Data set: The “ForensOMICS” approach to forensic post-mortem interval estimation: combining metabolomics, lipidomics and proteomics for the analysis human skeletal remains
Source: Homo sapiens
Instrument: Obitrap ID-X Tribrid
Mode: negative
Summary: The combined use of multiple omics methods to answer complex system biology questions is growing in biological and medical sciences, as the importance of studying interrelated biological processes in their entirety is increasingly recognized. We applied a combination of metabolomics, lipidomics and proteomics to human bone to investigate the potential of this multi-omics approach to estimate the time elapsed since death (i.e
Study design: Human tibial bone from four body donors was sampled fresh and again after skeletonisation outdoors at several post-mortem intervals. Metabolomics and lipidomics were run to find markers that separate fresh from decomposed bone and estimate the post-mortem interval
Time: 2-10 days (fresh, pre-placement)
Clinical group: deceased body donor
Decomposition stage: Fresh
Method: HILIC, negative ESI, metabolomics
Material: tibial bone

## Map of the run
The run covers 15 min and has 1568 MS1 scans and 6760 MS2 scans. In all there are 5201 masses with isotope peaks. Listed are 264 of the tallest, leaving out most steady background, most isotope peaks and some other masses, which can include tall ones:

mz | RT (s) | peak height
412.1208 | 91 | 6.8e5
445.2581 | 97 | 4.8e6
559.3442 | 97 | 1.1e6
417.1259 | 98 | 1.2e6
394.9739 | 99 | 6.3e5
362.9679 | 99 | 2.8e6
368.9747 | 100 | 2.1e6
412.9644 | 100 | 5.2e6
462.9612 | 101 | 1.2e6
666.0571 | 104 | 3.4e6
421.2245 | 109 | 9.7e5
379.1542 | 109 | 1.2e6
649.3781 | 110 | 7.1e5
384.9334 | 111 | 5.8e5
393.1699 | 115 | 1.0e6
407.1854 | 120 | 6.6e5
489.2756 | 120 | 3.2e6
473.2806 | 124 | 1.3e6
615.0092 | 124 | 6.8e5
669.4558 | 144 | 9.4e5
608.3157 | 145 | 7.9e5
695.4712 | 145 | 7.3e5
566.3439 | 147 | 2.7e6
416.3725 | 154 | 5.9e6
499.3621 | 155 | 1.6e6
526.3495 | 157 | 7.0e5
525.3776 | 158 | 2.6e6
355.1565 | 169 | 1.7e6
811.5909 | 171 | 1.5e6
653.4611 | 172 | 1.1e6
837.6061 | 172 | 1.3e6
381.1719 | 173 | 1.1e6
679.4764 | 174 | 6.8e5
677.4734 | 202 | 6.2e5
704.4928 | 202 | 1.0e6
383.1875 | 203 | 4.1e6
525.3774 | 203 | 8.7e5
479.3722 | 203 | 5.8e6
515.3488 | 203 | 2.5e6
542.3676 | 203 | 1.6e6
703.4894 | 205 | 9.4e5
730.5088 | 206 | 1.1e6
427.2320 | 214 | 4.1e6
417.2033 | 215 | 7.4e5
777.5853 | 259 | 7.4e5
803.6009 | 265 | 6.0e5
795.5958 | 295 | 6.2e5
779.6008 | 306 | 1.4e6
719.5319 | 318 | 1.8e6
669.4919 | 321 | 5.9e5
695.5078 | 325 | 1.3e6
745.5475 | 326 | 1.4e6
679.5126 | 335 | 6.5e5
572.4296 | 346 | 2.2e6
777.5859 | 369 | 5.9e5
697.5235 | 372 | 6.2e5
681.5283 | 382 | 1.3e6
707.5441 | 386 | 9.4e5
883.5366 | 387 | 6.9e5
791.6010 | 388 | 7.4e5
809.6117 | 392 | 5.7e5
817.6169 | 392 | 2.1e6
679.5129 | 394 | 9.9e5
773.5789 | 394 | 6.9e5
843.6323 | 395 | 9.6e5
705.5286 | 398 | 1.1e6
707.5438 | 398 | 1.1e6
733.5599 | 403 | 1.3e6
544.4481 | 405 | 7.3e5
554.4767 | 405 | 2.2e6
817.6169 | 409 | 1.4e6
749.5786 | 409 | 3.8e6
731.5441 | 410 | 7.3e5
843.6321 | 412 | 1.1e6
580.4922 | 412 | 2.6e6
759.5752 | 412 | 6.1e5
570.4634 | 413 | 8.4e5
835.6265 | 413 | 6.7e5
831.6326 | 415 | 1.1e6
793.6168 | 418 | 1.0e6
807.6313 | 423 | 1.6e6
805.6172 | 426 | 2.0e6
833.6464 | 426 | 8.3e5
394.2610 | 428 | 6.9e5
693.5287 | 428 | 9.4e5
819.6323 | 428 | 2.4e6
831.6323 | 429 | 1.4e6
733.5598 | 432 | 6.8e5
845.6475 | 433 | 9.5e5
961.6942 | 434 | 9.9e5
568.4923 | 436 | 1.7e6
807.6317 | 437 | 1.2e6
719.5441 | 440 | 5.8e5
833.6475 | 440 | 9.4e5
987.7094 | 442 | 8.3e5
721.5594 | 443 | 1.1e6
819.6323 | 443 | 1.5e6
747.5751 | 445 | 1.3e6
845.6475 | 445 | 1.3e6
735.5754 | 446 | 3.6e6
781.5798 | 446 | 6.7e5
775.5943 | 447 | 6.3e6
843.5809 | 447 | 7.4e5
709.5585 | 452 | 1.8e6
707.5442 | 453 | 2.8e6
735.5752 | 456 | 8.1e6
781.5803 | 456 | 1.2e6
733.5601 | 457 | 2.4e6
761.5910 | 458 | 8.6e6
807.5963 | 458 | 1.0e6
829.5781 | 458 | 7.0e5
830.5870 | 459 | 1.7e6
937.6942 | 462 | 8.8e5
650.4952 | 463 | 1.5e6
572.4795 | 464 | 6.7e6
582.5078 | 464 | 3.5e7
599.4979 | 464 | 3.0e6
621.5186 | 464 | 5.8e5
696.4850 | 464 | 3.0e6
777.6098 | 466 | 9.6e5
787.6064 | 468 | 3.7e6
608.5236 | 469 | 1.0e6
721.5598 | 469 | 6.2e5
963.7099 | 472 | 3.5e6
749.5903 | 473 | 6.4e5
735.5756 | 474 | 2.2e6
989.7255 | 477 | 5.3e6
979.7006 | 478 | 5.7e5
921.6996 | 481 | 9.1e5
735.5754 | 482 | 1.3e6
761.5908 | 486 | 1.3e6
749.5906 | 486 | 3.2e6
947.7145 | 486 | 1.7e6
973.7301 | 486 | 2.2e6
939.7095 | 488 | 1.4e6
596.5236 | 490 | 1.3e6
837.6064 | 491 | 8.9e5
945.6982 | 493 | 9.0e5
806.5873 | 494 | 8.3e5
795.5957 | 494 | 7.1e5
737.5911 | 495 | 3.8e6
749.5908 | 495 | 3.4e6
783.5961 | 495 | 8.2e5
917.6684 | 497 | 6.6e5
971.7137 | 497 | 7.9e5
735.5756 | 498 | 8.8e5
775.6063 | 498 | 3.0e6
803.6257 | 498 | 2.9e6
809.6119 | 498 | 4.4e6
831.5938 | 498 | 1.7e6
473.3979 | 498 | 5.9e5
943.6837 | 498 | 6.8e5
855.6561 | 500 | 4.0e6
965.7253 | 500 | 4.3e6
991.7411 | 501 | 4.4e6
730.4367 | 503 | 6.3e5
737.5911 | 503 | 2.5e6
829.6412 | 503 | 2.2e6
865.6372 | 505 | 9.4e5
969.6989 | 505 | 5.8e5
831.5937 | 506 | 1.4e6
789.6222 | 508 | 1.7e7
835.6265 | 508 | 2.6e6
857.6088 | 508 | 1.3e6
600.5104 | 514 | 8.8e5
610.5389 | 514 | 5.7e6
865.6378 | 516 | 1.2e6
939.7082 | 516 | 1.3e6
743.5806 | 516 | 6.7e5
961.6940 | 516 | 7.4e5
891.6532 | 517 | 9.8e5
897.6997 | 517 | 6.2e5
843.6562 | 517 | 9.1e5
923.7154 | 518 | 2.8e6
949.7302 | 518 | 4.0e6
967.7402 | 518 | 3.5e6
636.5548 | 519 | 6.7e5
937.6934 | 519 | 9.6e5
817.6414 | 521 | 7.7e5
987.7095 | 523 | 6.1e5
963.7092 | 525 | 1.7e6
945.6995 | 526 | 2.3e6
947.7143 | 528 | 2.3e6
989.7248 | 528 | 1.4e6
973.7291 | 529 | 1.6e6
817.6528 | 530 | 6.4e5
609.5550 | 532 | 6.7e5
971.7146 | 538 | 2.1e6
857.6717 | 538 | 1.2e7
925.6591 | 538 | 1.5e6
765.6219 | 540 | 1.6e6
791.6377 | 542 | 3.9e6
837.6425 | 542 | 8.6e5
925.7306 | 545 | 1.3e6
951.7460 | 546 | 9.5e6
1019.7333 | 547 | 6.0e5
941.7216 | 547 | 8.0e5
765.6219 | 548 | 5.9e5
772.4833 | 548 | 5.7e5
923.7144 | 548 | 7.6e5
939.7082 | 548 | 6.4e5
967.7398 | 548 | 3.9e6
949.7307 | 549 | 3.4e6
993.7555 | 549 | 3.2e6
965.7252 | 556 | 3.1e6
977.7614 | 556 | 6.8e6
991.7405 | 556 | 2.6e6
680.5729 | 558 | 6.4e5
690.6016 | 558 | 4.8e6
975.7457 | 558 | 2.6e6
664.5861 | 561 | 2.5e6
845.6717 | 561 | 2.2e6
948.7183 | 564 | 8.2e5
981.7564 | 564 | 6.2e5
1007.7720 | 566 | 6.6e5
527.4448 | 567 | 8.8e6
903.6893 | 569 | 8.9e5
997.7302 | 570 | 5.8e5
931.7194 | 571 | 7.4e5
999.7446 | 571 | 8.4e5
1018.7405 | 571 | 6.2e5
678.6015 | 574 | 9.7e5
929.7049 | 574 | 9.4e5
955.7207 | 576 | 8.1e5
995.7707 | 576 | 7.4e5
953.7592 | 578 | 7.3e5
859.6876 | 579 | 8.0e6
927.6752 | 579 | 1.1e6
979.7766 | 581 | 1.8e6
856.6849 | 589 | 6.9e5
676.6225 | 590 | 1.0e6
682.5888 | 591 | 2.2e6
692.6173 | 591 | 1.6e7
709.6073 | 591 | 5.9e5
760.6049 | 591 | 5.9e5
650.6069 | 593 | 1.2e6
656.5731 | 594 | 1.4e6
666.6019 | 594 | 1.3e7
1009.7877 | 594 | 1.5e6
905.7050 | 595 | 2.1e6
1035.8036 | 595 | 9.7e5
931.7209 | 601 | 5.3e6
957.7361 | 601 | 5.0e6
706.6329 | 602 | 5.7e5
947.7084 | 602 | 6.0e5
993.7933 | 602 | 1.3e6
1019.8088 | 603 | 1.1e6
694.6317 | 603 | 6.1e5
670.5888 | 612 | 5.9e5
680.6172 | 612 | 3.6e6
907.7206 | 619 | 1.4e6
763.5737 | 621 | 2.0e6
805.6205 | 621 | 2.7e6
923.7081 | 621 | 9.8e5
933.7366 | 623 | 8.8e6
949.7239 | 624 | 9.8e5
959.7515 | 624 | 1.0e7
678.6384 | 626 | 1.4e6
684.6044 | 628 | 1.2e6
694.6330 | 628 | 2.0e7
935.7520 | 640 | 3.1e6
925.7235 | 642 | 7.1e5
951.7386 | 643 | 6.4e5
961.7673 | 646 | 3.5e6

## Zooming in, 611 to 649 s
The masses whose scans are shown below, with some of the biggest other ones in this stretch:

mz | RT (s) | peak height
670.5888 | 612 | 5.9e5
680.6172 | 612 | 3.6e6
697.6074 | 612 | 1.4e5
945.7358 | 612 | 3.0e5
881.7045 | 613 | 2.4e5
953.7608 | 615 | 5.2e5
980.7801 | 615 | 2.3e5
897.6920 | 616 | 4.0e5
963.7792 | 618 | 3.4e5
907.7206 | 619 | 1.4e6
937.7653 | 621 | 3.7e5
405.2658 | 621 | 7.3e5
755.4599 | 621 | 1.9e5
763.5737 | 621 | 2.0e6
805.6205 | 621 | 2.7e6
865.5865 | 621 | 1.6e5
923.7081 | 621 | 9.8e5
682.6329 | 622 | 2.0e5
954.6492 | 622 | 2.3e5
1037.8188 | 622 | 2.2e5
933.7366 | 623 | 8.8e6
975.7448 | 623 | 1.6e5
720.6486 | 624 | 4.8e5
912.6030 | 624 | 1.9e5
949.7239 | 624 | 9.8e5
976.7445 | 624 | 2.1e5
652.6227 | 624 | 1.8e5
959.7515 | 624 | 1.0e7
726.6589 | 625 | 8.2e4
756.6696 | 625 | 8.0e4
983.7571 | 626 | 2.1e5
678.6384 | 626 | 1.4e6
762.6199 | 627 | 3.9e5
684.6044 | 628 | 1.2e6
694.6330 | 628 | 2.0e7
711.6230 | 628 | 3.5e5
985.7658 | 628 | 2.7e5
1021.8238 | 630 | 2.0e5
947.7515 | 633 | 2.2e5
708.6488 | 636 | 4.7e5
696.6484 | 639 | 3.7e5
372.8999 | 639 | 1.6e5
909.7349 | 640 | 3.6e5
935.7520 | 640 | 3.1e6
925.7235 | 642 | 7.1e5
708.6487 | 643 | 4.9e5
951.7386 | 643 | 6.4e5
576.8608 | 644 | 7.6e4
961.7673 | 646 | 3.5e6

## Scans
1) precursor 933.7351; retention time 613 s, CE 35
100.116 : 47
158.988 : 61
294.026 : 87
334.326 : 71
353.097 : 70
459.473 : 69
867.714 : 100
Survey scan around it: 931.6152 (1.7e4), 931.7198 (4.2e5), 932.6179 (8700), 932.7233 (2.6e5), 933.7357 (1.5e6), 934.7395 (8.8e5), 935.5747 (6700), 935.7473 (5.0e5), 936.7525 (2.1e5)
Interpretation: Best ion formula, uncertain: C56H101O10-. This scan alone may not settle the call. Some main peaks are unassigned, so the spectrum may be mixed.

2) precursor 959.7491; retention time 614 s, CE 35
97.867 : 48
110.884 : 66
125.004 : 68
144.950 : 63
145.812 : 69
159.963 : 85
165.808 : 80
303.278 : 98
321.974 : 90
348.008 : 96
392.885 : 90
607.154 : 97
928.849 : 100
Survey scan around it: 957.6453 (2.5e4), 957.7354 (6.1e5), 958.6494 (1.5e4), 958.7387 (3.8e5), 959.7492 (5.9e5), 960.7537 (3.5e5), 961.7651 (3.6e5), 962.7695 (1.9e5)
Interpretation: Best ion formula, uncertain: C65H99O5-. This ion alone may not settle the call. Some main peaks are unassigned, so the spectrum may be mixed.

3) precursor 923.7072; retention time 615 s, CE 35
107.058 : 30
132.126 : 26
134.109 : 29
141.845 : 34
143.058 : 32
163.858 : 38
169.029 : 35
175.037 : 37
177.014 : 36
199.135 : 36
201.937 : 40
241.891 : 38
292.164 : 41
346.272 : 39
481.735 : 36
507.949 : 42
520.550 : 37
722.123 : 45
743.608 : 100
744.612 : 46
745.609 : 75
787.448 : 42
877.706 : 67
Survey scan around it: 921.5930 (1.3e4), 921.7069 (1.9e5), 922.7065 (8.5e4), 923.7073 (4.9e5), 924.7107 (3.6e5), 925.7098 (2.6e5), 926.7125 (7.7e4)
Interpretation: Best ion formula, uncertain: C61H93O6-. The selected precursor is its M+2 isotope peak.

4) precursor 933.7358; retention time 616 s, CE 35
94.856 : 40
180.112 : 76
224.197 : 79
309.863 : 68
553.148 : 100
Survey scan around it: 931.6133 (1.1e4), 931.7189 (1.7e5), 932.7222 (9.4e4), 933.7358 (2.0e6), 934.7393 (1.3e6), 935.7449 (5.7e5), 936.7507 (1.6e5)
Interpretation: Best ion formula, uncertain: C56H101O10-. This scan alone may not settle the call. Some main peaks are unassigned, so the spectrum may be mixed.

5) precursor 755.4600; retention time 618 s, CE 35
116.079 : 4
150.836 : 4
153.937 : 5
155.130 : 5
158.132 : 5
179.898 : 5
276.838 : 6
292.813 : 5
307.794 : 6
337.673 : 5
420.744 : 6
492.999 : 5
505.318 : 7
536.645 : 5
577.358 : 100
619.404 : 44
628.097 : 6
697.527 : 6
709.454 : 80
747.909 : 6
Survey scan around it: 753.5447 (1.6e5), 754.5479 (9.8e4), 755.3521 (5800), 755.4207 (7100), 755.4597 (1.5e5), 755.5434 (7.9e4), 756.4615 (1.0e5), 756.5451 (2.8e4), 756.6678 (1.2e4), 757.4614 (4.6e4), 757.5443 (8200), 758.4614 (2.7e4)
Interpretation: Neutral losses: CH2O2 to 709.454. Ranked ion formulas (unconfirmed): C40H67O13- 0.49.

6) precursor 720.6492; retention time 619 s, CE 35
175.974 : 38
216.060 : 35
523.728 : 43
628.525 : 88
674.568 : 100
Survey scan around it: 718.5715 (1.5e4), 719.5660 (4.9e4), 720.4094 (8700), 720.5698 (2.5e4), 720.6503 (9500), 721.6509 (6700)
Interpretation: Best ion formula, uncertain: C45H86NO5-. This scan alone may not settle the call. Some main peaks are unassigned, so the spectrum may be mixed. The spectrum may be mixed.

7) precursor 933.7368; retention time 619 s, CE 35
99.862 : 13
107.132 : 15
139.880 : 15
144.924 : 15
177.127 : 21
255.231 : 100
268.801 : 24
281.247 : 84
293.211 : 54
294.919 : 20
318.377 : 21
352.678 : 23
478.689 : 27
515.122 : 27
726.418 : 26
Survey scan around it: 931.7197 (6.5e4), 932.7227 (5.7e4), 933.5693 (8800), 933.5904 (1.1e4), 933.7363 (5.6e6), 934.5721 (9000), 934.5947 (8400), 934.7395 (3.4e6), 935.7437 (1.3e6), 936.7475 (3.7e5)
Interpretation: Best ion formula, uncertain: C56H101O10-.
Annotated peaks: 177.127 C12H17O-; 255.231 C16H31O2-; 281.247 C18H33O2-; 293.211 C18H29O3-

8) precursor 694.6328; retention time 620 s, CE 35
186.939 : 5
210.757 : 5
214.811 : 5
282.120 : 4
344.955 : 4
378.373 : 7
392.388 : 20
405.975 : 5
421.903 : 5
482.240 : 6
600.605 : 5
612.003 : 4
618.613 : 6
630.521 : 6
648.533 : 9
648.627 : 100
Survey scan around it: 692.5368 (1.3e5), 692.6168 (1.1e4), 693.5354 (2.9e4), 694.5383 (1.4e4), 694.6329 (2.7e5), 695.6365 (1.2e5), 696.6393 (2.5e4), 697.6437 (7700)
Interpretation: Composition C43H84NO5-; not identified further. Likely class: Sphingolipids. This scan alone may not settle the call.
Annotated peaks: 378.373 C25H48NO-; 392.388 C26H50NO-; 600.605 C41H78NO- loss of C2H6O4; 618.613 C41H80NO2- loss of C2H4O3; 648.627 C42H82NO3- loss of CH2O2

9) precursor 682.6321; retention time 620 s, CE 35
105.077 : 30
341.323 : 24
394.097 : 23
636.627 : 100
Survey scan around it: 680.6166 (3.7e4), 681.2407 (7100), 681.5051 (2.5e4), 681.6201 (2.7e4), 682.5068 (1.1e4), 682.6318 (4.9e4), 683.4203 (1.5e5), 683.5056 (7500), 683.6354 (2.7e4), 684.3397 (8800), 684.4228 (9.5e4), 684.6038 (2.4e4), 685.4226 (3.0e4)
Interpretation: Best ion formula, uncertain: C42H84NO5-. Likely class: Sphingolipids.
Annotated peaks: 341.323 C25H41-; 636.627 C41H82NO3- loss of CH2O2

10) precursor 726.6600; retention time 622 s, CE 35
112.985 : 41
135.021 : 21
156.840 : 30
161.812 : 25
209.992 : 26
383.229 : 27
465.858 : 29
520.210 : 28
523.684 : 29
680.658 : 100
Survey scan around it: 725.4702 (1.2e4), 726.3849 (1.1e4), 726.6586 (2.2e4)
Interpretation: Probably Cer 43:0;O3, C43H87NO4, as [M+HCOO]-. Some main peaks are unassigned, so the spectrum may be mixed.

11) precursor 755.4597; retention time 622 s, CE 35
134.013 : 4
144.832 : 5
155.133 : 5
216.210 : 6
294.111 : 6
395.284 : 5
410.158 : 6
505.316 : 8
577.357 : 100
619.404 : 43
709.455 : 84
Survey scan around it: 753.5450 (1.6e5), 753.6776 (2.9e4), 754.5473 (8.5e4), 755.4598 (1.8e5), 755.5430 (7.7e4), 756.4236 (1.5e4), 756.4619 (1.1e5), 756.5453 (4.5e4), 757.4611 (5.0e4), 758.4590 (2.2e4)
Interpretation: Neutral losses: CH2O2 to 709.455. Ranked ion formulas (unconfirmed): C37H73O11P2- 0.31.

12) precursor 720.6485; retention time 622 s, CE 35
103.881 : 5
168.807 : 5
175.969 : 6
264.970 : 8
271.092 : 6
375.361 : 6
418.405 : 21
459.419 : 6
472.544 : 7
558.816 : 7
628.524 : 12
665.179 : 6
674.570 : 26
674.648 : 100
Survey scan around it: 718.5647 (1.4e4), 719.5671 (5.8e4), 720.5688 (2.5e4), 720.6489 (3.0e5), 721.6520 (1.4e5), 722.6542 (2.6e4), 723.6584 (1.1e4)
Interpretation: Probably Cer 44:2;O2, C44H85NO3, as [M+HCOO]-.
Annotated peaks: 375.361 C26H47O-; 418.405 C28H52NO-; 459.419 C31H55O2-; 674.648 C44H84NO3- loss of CH2O2

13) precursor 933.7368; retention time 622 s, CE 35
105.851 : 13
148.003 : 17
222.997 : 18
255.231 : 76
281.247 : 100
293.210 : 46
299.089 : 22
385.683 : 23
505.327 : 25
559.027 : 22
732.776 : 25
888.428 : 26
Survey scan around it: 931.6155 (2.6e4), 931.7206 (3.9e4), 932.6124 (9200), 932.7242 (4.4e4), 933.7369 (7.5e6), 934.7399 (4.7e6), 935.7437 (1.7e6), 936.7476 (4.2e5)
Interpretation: Best ion formula, uncertain: C56H101O10-.
Annotated peaks: 255.231 C16H31O2-; 281.247 C18H33O2-; 293.210 C18H29O3-; 299.089 C17H15O5-; 505.327 C33H45O4-

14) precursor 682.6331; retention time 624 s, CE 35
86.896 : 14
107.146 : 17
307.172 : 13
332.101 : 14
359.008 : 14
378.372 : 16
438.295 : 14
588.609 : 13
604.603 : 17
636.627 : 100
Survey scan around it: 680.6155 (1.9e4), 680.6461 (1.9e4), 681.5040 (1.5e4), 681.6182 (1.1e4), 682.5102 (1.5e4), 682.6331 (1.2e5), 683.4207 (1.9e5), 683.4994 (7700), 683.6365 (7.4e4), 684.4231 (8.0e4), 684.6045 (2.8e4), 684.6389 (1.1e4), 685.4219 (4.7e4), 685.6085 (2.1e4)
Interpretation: Composition C42H84NO5-; not identified further. This scan alone may not settle the call.
Annotated peaks: 378.372 C25H48NO-; 588.609 C40H78NO- loss of C2H6O4; 604.603 C40H78NO2- loss of C2H6O3; 636.627 C41H82NO3- loss of CH2O2

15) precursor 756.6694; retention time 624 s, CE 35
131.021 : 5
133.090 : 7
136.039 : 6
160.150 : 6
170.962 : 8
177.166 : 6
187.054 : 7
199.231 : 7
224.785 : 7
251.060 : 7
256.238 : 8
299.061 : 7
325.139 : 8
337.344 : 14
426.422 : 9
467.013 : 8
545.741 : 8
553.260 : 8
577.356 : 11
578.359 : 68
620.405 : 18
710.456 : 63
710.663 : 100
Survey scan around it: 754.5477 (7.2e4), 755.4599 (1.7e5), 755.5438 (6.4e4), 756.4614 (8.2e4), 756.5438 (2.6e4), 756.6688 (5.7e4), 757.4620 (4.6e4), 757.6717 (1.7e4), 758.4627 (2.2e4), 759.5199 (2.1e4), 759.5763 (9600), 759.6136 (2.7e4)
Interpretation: Best ion formula, uncertain: C45H90NO7-. Some main peaks are unassigned, so the spectrum may be mixed. The spectrum may be mixed.

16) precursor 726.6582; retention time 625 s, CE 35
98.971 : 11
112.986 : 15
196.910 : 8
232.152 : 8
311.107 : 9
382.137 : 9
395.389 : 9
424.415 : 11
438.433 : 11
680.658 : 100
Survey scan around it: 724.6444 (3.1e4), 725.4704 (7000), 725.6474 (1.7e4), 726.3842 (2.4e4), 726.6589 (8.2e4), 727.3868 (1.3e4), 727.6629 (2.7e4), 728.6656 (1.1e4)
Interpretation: Probably Cer 43:0;O3, C43H87NO4, as [M+HCOO]-.
Annotated peaks: 395.389 C26H51O2-; 424.415 C27H54NO2-; 438.433 C28H56NO2-; 680.658 C43H86NO4- loss of CH2O2

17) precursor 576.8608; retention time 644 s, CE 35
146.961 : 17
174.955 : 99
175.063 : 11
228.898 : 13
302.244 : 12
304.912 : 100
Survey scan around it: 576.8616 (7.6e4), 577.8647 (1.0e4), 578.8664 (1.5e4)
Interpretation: Reads as inorganic or metal-containing ion.

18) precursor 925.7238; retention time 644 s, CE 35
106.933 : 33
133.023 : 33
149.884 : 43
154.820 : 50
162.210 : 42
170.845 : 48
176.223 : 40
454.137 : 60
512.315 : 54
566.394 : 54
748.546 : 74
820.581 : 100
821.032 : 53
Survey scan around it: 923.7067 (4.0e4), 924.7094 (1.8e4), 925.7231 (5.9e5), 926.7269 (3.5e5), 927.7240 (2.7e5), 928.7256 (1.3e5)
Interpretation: Best ion formula, uncertain: C55H102ClO8-. This ion alone may not settle the call. Some main peaks are unassigned, so the spectrum may be mixed.

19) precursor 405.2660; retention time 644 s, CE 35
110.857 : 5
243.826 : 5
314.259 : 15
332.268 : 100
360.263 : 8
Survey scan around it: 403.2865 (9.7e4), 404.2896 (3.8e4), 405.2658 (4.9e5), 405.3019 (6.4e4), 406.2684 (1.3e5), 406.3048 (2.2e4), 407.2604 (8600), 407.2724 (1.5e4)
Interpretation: Ranked ion formulas (unconfirmed): C24H37O5- 0.32.

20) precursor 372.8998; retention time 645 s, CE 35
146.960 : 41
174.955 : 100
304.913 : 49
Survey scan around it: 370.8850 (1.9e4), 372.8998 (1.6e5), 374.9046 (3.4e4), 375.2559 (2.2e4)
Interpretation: Reads as inorganic or metal-containing ion.

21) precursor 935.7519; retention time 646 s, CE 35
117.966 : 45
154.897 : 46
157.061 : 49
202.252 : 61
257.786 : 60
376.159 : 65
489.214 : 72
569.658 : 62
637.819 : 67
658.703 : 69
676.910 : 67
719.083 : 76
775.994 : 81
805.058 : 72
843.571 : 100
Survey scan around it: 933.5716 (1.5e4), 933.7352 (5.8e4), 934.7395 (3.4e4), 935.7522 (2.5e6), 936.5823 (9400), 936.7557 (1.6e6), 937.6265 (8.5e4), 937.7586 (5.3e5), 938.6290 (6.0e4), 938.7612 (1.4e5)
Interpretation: Best ion formula, uncertain: C56H103O10-. This ion alone may not settle the call. Some main peaks are unassigned, so the spectrum may be mixed.

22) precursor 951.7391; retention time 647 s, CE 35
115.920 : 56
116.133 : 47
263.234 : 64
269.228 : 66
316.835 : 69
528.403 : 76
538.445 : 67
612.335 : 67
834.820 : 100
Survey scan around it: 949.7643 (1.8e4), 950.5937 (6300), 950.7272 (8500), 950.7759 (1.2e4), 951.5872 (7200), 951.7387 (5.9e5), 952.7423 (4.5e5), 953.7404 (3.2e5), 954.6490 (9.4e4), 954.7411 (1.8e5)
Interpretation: Best ion formula, uncertain: C63H99O6-. Some main peaks are unassigned, so the spectrum may be mixed.

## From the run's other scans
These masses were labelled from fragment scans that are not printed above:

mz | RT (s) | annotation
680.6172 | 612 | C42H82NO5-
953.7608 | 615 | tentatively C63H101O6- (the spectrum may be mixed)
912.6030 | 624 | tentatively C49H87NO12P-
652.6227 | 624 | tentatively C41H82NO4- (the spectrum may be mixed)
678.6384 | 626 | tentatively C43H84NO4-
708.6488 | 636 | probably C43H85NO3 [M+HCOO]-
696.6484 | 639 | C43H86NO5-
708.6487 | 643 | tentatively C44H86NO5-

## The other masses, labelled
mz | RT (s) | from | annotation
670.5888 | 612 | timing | probably [M+Cl]- of the molecule that gives 680.6172 (C41H81NO3)
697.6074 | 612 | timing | probably [M+NO3]- of the molecule that gives 680.6172 (C41H81NO3)
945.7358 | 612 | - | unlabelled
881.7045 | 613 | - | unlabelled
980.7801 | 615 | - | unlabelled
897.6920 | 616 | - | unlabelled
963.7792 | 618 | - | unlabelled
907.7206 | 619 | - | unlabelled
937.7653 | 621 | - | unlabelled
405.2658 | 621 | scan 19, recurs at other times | unlabelled (perhaps background, or a peak's tail)
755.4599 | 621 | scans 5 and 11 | unlabelled
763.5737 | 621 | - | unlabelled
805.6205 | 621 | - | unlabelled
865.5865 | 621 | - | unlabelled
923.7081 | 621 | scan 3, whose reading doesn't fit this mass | unlabelled
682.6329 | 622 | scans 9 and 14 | tentatively C42H84NO5-
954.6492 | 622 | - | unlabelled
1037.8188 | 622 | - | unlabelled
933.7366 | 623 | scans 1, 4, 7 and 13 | tentatively C56H101O10- (the spectrum may be mixed)
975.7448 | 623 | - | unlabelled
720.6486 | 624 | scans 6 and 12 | likely Cer 44:2;O2, C44H85NO3 [M+HCOO]-
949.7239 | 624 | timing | probably [M+Cl]- of the molecule that gives 959.7515 (tentatively C64H98O3)
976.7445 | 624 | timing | probably [M+NO3]- of the molecule that gives 959.7515 (tentatively C64H98O3)
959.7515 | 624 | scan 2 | tentatively C65H99O5- (the spectrum may be mixed), which with 949.7239 and 976.7445 fits [M+HCOO]- of C64H98O3
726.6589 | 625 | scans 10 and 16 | likely Cer 43:0;O3, C43H87NO4 [M+HCOO]- (the spectrum may be mixed)
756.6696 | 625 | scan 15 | tentatively C45H90NO7- (the spectrum may be mixed)
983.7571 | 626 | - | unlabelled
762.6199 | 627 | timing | probably [M+HCOO+HCOONa]- of the molecule that gives 694.6330 (C42H83NO3)
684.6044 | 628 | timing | probably [M+Cl]- of the molecule that gives 694.6330 (C42H83NO3)
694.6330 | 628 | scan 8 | probably C43H84NO5-, which with 684.6044, 711.6230 and 762.6199 fits [M+HCOO]- of C42H83NO3
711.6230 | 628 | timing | probably [M+NO3]- of the molecule that gives 694.6330 (C42H83NO3)
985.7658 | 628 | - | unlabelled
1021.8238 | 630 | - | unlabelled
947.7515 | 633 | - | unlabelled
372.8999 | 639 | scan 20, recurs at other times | probably an inorganic or metal-containing ion (perhaps background, or a peak's tail)
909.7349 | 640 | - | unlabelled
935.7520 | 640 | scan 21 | tentatively C56H103O10- (the spectrum may be mixed)
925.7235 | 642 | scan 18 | tentatively C55H102ClO8- (the spectrum may be mixed)
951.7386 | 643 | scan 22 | tentatively C63H99O6- (the spectrum may be mixed)
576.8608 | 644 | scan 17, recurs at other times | probably an inorganic or metal-containing ion (perhaps background, or a peak's tail)
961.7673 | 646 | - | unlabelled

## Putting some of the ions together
- At 612 s, 3 masses probably come from one molecule, C41H81NO3: 680.6172 [M+HCOO]-, 670.5888 [M+Cl]- and 697.6074 [M+NO3]-.
- At 624 s, 3 masses probably come from one molecule, C64H98O3: 959.7515 [M+HCOO]-, 949.7239 [M+Cl]- and 976.7445 [M+NO3]-.
- At 628 s, 4 masses probably come from one molecule, C42H83NO3: 694.6330 [M+HCOO]-, 684.6044 [M+Cl]-, 711.6230 [M+NO3]- and 762.6199 [M+HCOO+HCOONa]-.